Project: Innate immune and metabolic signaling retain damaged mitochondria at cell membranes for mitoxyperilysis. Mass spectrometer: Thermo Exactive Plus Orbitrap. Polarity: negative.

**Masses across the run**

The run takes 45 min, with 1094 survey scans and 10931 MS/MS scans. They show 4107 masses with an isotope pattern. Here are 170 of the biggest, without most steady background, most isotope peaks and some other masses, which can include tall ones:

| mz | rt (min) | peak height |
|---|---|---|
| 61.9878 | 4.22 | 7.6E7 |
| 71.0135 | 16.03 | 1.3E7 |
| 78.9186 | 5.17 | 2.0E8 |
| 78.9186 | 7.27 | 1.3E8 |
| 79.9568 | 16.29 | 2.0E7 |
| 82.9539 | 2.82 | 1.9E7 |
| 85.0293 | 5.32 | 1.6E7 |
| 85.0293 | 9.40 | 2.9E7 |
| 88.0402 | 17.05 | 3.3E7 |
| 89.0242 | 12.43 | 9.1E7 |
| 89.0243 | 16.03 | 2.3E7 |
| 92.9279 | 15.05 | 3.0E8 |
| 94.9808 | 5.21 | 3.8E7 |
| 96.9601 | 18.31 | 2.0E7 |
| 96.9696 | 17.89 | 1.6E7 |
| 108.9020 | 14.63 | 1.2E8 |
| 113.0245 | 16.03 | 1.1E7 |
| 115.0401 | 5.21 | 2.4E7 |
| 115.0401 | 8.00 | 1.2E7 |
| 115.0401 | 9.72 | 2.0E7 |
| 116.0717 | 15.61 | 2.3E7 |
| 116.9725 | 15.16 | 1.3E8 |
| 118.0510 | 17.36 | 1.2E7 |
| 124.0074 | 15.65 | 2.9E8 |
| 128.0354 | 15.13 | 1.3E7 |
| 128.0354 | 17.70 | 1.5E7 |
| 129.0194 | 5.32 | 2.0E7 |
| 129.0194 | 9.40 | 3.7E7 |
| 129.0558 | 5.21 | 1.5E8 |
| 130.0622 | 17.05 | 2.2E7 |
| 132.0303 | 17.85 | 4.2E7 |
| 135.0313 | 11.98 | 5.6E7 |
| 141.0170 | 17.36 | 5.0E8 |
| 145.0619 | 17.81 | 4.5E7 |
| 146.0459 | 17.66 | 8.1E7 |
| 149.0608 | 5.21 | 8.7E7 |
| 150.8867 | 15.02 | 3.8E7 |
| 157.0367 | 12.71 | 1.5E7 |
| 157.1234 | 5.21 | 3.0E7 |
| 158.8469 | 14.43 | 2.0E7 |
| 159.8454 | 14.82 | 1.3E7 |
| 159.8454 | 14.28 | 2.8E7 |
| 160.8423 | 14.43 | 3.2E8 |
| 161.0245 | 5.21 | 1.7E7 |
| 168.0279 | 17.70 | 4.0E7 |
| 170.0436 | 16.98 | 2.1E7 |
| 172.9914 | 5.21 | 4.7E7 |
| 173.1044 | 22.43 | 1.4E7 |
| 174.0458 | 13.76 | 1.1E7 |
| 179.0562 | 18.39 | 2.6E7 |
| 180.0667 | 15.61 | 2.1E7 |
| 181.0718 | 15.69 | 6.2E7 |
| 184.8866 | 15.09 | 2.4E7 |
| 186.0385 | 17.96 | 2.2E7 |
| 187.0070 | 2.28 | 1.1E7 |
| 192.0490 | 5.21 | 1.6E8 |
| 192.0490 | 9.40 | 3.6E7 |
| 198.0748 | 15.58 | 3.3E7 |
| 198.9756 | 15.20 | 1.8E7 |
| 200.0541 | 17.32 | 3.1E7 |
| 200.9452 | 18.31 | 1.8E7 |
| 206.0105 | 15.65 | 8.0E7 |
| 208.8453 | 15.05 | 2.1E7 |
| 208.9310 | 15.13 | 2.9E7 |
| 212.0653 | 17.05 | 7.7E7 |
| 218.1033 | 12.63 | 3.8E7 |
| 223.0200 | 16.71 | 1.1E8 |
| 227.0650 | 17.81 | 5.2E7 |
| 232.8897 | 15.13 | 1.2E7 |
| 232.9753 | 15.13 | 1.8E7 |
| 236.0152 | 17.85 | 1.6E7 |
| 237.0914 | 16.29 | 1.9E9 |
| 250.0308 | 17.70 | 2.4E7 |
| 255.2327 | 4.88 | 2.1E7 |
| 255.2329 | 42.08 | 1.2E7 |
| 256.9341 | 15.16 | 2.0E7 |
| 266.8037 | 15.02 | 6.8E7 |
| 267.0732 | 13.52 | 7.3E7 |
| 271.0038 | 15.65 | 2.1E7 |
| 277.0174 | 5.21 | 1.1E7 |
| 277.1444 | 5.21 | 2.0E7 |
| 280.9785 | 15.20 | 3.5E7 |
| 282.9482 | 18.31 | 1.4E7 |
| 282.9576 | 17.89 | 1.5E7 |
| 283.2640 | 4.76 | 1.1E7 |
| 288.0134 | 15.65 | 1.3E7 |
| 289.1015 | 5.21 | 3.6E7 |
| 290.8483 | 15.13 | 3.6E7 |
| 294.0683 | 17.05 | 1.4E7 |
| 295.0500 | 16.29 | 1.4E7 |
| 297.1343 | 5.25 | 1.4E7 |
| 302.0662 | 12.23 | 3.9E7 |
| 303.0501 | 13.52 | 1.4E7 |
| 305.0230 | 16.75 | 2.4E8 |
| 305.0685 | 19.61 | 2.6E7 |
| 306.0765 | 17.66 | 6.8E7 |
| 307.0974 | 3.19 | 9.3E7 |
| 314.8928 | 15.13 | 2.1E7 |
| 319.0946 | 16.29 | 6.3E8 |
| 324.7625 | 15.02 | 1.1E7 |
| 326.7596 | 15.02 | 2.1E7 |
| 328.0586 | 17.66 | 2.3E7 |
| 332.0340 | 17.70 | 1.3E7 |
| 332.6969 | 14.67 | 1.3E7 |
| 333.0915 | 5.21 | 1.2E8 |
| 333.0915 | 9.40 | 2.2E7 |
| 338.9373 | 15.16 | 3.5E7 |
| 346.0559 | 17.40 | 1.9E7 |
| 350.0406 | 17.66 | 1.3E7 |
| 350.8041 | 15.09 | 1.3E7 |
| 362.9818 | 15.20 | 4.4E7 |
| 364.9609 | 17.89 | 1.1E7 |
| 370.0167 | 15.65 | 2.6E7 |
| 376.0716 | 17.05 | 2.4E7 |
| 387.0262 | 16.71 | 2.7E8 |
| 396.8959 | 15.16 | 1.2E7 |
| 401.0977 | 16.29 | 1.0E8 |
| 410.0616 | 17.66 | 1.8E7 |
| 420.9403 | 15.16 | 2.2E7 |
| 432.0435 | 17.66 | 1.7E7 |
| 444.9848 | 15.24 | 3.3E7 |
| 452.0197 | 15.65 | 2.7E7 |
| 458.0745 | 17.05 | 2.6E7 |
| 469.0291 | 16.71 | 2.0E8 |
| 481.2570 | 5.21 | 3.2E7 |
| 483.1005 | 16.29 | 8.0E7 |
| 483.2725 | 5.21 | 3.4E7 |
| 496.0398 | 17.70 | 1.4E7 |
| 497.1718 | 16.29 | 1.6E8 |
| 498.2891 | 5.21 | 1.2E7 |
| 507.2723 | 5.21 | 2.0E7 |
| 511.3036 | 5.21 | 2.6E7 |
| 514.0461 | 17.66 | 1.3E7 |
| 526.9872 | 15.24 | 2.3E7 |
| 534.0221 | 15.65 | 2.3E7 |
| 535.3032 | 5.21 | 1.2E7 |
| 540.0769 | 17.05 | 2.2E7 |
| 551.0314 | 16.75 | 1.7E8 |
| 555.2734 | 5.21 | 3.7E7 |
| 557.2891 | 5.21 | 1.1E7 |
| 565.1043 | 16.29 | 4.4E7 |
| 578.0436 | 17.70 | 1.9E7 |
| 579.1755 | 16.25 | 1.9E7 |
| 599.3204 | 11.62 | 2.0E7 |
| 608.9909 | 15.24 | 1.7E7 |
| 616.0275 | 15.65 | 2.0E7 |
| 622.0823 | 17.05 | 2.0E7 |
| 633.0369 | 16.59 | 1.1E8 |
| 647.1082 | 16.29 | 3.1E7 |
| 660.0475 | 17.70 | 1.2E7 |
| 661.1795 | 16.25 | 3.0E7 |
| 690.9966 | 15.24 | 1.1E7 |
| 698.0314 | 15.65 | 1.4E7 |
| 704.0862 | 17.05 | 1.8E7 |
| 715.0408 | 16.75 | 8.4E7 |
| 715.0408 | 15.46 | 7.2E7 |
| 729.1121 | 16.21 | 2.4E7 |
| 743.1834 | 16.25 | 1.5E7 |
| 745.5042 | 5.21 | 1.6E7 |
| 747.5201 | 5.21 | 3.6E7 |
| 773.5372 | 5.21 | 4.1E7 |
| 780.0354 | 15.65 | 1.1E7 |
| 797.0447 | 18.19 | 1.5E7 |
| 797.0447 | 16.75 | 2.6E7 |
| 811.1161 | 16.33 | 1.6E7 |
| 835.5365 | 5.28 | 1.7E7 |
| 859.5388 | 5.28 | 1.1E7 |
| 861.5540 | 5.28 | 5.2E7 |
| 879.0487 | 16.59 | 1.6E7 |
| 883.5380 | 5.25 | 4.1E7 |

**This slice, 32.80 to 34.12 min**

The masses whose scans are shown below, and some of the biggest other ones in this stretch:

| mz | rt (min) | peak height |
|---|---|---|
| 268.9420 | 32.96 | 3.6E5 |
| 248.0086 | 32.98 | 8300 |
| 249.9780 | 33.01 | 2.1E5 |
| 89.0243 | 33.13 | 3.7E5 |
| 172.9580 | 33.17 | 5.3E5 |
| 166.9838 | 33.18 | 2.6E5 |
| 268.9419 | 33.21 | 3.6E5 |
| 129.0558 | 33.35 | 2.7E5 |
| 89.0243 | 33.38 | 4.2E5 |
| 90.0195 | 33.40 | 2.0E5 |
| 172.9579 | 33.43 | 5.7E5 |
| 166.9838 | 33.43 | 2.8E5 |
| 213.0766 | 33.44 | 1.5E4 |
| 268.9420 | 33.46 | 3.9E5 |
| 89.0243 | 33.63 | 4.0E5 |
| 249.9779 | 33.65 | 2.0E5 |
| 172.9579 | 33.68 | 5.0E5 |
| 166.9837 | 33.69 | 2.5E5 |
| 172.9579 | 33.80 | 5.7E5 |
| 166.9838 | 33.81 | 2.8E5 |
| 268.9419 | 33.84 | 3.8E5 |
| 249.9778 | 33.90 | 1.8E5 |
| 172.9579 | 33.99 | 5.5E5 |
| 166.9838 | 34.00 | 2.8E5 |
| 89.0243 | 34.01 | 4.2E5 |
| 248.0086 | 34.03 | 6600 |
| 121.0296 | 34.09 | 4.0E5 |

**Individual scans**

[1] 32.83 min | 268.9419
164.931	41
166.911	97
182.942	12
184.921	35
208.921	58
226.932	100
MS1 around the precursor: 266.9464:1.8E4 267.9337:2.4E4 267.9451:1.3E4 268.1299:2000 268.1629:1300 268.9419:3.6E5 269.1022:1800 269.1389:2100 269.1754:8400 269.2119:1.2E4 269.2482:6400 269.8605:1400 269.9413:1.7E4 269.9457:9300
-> Reads as inorganic or metal-containing ion. Confidence 0.80.

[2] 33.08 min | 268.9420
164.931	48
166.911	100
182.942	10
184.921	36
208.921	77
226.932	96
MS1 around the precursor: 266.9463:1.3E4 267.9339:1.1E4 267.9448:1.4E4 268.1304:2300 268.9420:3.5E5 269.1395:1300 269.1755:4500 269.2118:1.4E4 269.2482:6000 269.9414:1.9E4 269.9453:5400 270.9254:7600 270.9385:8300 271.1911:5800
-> Reads as inorganic or metal-containing ion. Confidence 0.80.

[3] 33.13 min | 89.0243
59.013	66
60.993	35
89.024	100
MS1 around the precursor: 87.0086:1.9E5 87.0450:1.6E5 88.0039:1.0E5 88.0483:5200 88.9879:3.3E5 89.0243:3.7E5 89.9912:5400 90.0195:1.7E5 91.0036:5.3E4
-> Ion C3H5O3-, likely [M-H]- of C3H6O3; structure open. Confidence 0.89.
Structure candidates for C3H6O3 [M-H]-, most likely first: 3-hydroxypropionic acid, O=C(O)CCO 0.49 | Dihydroxyacetone, O=C(CO)CO 0.14 | oxetane-2,2-diol, OC1(O)CCO1 0.03 | not listed 0.34
Annotated peaks: 89.024 C3H5O3- (precursor) | 60.993 CHO3- (loss of C2H4) | 59.013 C2H3O2- (loss of CH2O)

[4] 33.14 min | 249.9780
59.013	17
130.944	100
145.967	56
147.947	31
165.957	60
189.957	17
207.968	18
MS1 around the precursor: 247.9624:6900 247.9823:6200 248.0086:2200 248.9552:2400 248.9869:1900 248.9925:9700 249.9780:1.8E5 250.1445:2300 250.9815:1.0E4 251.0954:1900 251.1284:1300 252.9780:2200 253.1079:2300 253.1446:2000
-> Reads as inorganic or metal-containing ion. Confidence 0.80.

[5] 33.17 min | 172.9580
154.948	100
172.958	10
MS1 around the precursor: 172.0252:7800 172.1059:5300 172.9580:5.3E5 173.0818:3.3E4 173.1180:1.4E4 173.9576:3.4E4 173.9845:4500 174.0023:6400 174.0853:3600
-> Reads as inorganic or metal-containing ion. Confidence 0.80.

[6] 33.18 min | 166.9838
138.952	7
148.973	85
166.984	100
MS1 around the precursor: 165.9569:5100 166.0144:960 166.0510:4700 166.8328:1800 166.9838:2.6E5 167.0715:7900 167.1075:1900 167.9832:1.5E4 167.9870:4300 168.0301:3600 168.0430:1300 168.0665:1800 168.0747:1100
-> Likely iron adduct ion: FeC3H11O2S-. Confidence 0.82.

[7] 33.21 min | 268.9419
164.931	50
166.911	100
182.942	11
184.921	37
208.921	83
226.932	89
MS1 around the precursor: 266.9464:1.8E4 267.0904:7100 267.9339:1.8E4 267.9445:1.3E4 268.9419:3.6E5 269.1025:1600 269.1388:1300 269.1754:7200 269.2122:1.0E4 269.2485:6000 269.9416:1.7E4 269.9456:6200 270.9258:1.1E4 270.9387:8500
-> Reads as inorganic or metal-containing ion. Confidence 0.80.

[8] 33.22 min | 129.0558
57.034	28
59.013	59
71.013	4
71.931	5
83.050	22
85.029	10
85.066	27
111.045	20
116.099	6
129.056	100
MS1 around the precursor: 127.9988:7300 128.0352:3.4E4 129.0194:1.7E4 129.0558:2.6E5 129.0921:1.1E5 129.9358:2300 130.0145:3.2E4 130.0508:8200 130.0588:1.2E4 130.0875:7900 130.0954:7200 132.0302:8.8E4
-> Composition C6H9O3-; not identified further. Confidence 1.00.
Annotated peaks: 129.056 C6H9O3- (precursor) | 111.045 C6H7O2- (loss of H2O) | 85.066 C5H9O- (loss of CO2) | 85.029 C4H5O2- (loss of C2H4O) | 83.050 C5H7O- (loss of CH2O2) | 71.013 C3H3O2- (loss of C3H6O) | 59.013 C2H3O2- (loss of C4H6O) | 57.034 C3H5O- (loss of C3H4O2)

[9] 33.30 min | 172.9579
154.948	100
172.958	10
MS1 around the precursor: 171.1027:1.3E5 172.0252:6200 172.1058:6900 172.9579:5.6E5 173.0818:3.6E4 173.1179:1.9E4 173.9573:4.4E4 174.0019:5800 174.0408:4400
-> Reads as inorganic or metal-containing ion. Confidence 0.80.

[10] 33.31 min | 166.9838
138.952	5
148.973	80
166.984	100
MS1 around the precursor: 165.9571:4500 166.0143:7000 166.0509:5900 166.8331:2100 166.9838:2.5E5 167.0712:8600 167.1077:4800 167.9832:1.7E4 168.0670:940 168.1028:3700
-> Likely iron adduct ion: FeC3H11O2S-. This scan alone may not settle the call. Confidence 0.80.

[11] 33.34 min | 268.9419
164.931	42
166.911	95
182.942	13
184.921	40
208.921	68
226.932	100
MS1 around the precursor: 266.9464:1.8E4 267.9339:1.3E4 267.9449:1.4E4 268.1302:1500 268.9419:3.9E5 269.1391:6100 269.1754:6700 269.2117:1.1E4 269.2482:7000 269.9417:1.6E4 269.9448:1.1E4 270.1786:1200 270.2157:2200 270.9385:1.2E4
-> Reads as inorganic or metal-containing ion. Confidence 0.80.

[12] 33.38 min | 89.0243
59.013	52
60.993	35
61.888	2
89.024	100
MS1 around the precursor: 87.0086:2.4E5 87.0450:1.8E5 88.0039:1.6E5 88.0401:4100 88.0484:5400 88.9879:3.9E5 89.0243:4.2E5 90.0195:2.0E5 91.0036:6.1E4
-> Tentative composition C3H5O3-. Confidence 0.74.
Annotated peaks: 89.024 C3H5O3- (precursor) | 60.993 CHO3- (loss of C2H4) | 59.013 C2H3O2- (loss of CH2O)

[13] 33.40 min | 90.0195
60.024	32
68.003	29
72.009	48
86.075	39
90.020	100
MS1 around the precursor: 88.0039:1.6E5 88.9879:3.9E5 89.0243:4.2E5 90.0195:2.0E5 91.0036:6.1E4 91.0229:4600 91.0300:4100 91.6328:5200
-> Tentative composition C2H4NO3-.

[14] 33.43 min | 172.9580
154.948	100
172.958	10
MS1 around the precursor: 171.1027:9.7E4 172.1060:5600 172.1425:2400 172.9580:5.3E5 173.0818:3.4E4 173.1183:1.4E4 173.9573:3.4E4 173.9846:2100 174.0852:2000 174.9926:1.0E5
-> Reads as inorganic or metal-containing ion. Confidence 0.80.

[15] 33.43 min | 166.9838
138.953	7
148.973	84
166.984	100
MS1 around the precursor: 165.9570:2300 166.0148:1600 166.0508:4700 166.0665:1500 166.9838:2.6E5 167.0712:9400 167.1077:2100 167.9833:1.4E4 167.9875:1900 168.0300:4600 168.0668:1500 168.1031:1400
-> Likely iron adduct ion: FeC3H11O2S-. This scan alone may not settle the call. Confidence 0.80.

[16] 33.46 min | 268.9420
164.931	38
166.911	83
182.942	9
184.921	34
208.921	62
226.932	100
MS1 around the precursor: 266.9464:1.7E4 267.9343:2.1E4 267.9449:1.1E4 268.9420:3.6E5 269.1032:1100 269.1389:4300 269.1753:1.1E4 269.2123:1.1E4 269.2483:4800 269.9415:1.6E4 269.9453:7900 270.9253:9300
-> Reads as inorganic or metal-containing ion. Confidence 0.80.

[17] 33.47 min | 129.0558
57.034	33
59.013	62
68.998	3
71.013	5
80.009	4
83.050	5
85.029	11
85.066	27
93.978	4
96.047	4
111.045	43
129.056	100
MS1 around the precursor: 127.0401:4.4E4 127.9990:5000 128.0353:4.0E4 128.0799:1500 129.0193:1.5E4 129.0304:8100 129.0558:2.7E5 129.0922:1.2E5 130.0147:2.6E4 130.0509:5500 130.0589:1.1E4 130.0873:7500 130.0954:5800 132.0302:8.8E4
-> Composition C6H9O3-; not identified further. Confidence 1.00.
Annotated peaks: 129.056 C6H9O3- (precursor) | 111.045 C6H7O2- (loss of H2O) | 85.066 C5H9O- (loss of CO2) | 85.029 C4H5O2- (loss of C2H4O) | 83.050 C5H7O- (loss of CH2O2) | 71.013 C3H3O2- (loss of C3H6O) | 68.998 C3HO2- (loss of C3H8O) | 59.013 C2H3O2- (loss of C4H6O) | 57.034 C3H5O- (loss of C3H4O2)

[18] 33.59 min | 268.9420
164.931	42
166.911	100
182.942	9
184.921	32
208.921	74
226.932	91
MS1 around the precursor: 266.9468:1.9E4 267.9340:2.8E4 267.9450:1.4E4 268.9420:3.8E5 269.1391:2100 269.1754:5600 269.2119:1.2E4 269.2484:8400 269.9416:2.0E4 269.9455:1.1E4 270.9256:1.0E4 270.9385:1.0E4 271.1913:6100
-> Reads as inorganic or metal-containing ion. Confidence 0.80.

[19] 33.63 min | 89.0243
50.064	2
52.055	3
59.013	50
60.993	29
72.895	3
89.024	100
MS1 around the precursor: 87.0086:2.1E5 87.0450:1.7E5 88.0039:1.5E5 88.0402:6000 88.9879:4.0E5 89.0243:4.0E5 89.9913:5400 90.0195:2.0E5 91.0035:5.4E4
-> Ion C3H5O3-, likely [M-H]- of C3H6O3; structure open. This scan alone may not settle the call. Confidence 0.83.
Structure candidates for C3H6O3 [M-H]-, most likely first: 3-hydroxypropionic acid, O=C(O)CCO 0.44 | Dihydroxyacetone, O=C(CO)CO 0.12 | oxetane-2,2-diol, OC1(O)CCO1 0.03 | not listed 0.41
Annotated peaks: 89.024 C3H5O3- (precursor) | 60.993 CHO3- (loss of C2H4) | 59.013 C2H3O2- (loss of CH2O)

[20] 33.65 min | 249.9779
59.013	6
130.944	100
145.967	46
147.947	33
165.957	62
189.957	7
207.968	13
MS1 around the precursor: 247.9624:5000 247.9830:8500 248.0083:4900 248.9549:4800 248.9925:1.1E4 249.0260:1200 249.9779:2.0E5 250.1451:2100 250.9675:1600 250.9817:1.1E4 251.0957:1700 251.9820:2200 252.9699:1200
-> Reads as inorganic or metal-containing ion. Confidence 0.80.

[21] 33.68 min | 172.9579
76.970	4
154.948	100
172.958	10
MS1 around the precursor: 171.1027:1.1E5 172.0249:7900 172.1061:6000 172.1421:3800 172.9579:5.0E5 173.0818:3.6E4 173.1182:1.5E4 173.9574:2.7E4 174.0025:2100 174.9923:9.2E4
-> Reads as inorganic or metal-containing ion. Confidence 0.80.

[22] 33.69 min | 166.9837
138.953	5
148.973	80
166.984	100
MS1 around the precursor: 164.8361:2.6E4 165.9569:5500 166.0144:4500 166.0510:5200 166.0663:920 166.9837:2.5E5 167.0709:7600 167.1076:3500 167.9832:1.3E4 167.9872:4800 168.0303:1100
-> Reads as inorganic or metal-containing ion. Confidence 0.80.

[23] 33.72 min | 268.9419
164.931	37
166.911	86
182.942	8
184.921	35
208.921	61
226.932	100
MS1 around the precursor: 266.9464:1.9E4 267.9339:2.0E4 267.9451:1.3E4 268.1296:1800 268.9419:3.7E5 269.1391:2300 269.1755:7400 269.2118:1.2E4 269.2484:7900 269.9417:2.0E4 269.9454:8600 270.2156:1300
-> Reads as inorganic or metal-containing ion. Confidence 0.80.

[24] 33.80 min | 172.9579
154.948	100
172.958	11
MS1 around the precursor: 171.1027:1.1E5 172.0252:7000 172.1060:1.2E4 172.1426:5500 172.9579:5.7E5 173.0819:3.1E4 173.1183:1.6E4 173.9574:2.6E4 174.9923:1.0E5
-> Reads as inorganic or metal-containing ion. Confidence 0.80.

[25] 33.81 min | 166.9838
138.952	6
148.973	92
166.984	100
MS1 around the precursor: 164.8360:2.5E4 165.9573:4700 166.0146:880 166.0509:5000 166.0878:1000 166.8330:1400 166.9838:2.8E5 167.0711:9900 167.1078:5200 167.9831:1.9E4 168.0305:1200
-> Reads as inorganic or metal-containing ion. Confidence 0.65.

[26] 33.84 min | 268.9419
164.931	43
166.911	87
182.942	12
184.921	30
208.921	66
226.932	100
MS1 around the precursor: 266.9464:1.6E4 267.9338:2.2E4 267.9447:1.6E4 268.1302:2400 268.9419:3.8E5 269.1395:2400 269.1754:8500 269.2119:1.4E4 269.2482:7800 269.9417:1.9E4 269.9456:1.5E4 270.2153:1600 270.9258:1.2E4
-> Reads as inorganic or metal-containing ion. Confidence 0.80.

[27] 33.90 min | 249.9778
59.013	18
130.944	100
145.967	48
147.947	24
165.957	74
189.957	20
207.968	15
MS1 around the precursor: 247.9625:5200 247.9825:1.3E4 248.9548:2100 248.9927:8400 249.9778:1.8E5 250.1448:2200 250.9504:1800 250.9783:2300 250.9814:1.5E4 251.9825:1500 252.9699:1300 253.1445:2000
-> Reads as inorganic or metal-containing ion. Confidence 0.80.

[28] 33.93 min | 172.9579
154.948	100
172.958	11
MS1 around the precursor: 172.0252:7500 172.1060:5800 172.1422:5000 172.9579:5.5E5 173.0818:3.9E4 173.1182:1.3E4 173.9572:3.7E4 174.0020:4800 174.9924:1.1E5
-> Reads as inorganic or metal-containing ion. Confidence 0.80.

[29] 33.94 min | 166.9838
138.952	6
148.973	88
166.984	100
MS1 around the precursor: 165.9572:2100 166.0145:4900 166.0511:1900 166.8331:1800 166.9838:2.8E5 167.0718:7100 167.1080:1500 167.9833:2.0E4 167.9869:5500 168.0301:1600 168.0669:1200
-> Likely iron adduct ion: FeC3H11O2S-. This scan alone may not settle the call. Confidence 0.80.

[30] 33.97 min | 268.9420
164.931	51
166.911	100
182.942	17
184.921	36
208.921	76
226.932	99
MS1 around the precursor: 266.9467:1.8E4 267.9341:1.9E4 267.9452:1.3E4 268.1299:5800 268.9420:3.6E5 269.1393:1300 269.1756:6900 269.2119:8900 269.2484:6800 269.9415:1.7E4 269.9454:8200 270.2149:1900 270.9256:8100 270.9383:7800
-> Reads as inorganic or metal-containing ion. Confidence 0.80.

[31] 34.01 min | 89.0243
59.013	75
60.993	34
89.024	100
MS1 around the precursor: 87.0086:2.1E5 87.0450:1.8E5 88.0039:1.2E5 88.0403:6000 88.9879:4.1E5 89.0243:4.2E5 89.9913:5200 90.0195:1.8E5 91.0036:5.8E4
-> Ion C3H5O3-, likely [M-H]- of C3H6O3; structure open. Confidence 0.71.
Structure candidates for C3H6O3 [M-H]-, most likely first: 3-hydroxypropionic acid, O=C(O)CCO 0.14 | Dihydroxyacetone, O=C(CO)CO 0.11 | oxetane-2,2-diol, OC1(O)CCO1 0.04 | not listed 0.71
Annotated peaks: 89.024 C3H5O3- (precursor) | 60.993 CHO3- (loss of C2H4) | 59.013 C2H3O2- (loss of CH2O)

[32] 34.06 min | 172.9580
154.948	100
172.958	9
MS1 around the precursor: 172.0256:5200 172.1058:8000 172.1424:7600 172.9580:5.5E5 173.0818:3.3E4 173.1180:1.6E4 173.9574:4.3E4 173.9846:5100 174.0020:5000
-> Reads as inorganic or metal-containing ion. Confidence 0.80.

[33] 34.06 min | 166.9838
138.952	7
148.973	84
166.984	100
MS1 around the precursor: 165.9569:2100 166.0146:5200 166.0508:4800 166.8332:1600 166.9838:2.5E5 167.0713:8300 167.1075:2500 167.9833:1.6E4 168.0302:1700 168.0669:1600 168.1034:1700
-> Likely iron adduct ion: FeC3H11O2S-. This scan alone may not settle the call. Confidence 0.80.

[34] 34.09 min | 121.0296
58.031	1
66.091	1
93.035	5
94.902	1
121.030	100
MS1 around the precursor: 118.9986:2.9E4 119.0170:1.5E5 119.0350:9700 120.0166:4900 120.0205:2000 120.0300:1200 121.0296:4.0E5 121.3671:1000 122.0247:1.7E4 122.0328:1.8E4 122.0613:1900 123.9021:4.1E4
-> Composition C7H5O2-; not identified further. Confidence 1.00.
Annotated peaks: 121.030 C7H5O2- (precursor) | 93.035 C6H5O- (loss of CO)

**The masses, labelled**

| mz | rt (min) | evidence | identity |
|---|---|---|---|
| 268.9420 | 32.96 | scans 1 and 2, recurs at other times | probably an inorganic or metal-containing ion (perhaps background, or a peak's tail) |
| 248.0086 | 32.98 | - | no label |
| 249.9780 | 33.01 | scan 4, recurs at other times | probably an inorganic or metal-containing ion (perhaps background, or a peak's tail) |
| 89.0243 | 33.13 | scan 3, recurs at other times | probably C3H6O3 [M-H]- (perhaps background, or a peak's tail) |
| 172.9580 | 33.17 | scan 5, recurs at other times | probably an inorganic or metal-containing ion (perhaps background, or a peak's tail) |
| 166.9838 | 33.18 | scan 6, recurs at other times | probably an iron adduct ion (perhaps background, or a peak's tail) |
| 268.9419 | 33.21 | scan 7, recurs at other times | probably an inorganic or metal-containing ion (perhaps background, or a peak's tail) |
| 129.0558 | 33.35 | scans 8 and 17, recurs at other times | C6H9O3- (perhaps background, or a peak's tail) |
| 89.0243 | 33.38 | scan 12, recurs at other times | tentatively C3H5O3- (perhaps background, or a peak's tail) |
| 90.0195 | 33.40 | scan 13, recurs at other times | tentatively C2H4NO3- (perhaps background, or a peak's tail) |
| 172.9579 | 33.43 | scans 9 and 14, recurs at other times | probably an inorganic or metal-containing ion (perhaps background, or a peak's tail) |
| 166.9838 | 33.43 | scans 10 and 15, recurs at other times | probably an iron adduct ion (perhaps background, or a peak's tail) |
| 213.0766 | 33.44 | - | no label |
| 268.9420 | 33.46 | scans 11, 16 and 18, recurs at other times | probably an inorganic or metal-containing ion (perhaps background, or a peak's tail) |
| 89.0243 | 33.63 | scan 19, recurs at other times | probably C3H6O3 [M-H]- (perhaps background, or a peak's tail) |
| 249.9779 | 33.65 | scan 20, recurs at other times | probably an inorganic or metal-containing ion (perhaps background, or a peak's tail) |
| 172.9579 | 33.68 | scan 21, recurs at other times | probably an inorganic or metal-containing ion (perhaps background, or a peak's tail) |
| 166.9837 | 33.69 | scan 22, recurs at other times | probably an inorganic or metal-containing ion (perhaps background, or a peak's tail) |
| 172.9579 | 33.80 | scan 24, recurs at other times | probably an inorganic or metal-containing ion (perhaps background, or a peak's tail) |
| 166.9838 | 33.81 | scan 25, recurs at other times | probably an inorganic or metal-containing ion (perhaps background, or a peak's tail) |
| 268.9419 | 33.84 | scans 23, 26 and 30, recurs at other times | probably an inorganic or metal-containing ion (perhaps background, or a peak's tail) |
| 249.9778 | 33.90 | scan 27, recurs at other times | probably an inorganic or metal-containing ion (perhaps background, or a peak's tail) |
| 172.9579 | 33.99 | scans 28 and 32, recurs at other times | probably an inorganic or metal-containing ion (perhaps background, or a peak's tail) |
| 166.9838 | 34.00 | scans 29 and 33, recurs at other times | probably an iron adduct ion (perhaps background, or a peak's tail) |
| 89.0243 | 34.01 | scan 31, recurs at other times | probably C3H6O3 [M-H]- (perhaps background, or a peak's tail) |
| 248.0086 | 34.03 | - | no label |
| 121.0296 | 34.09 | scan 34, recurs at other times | C7H5O2- (perhaps background, or a peak's tail) |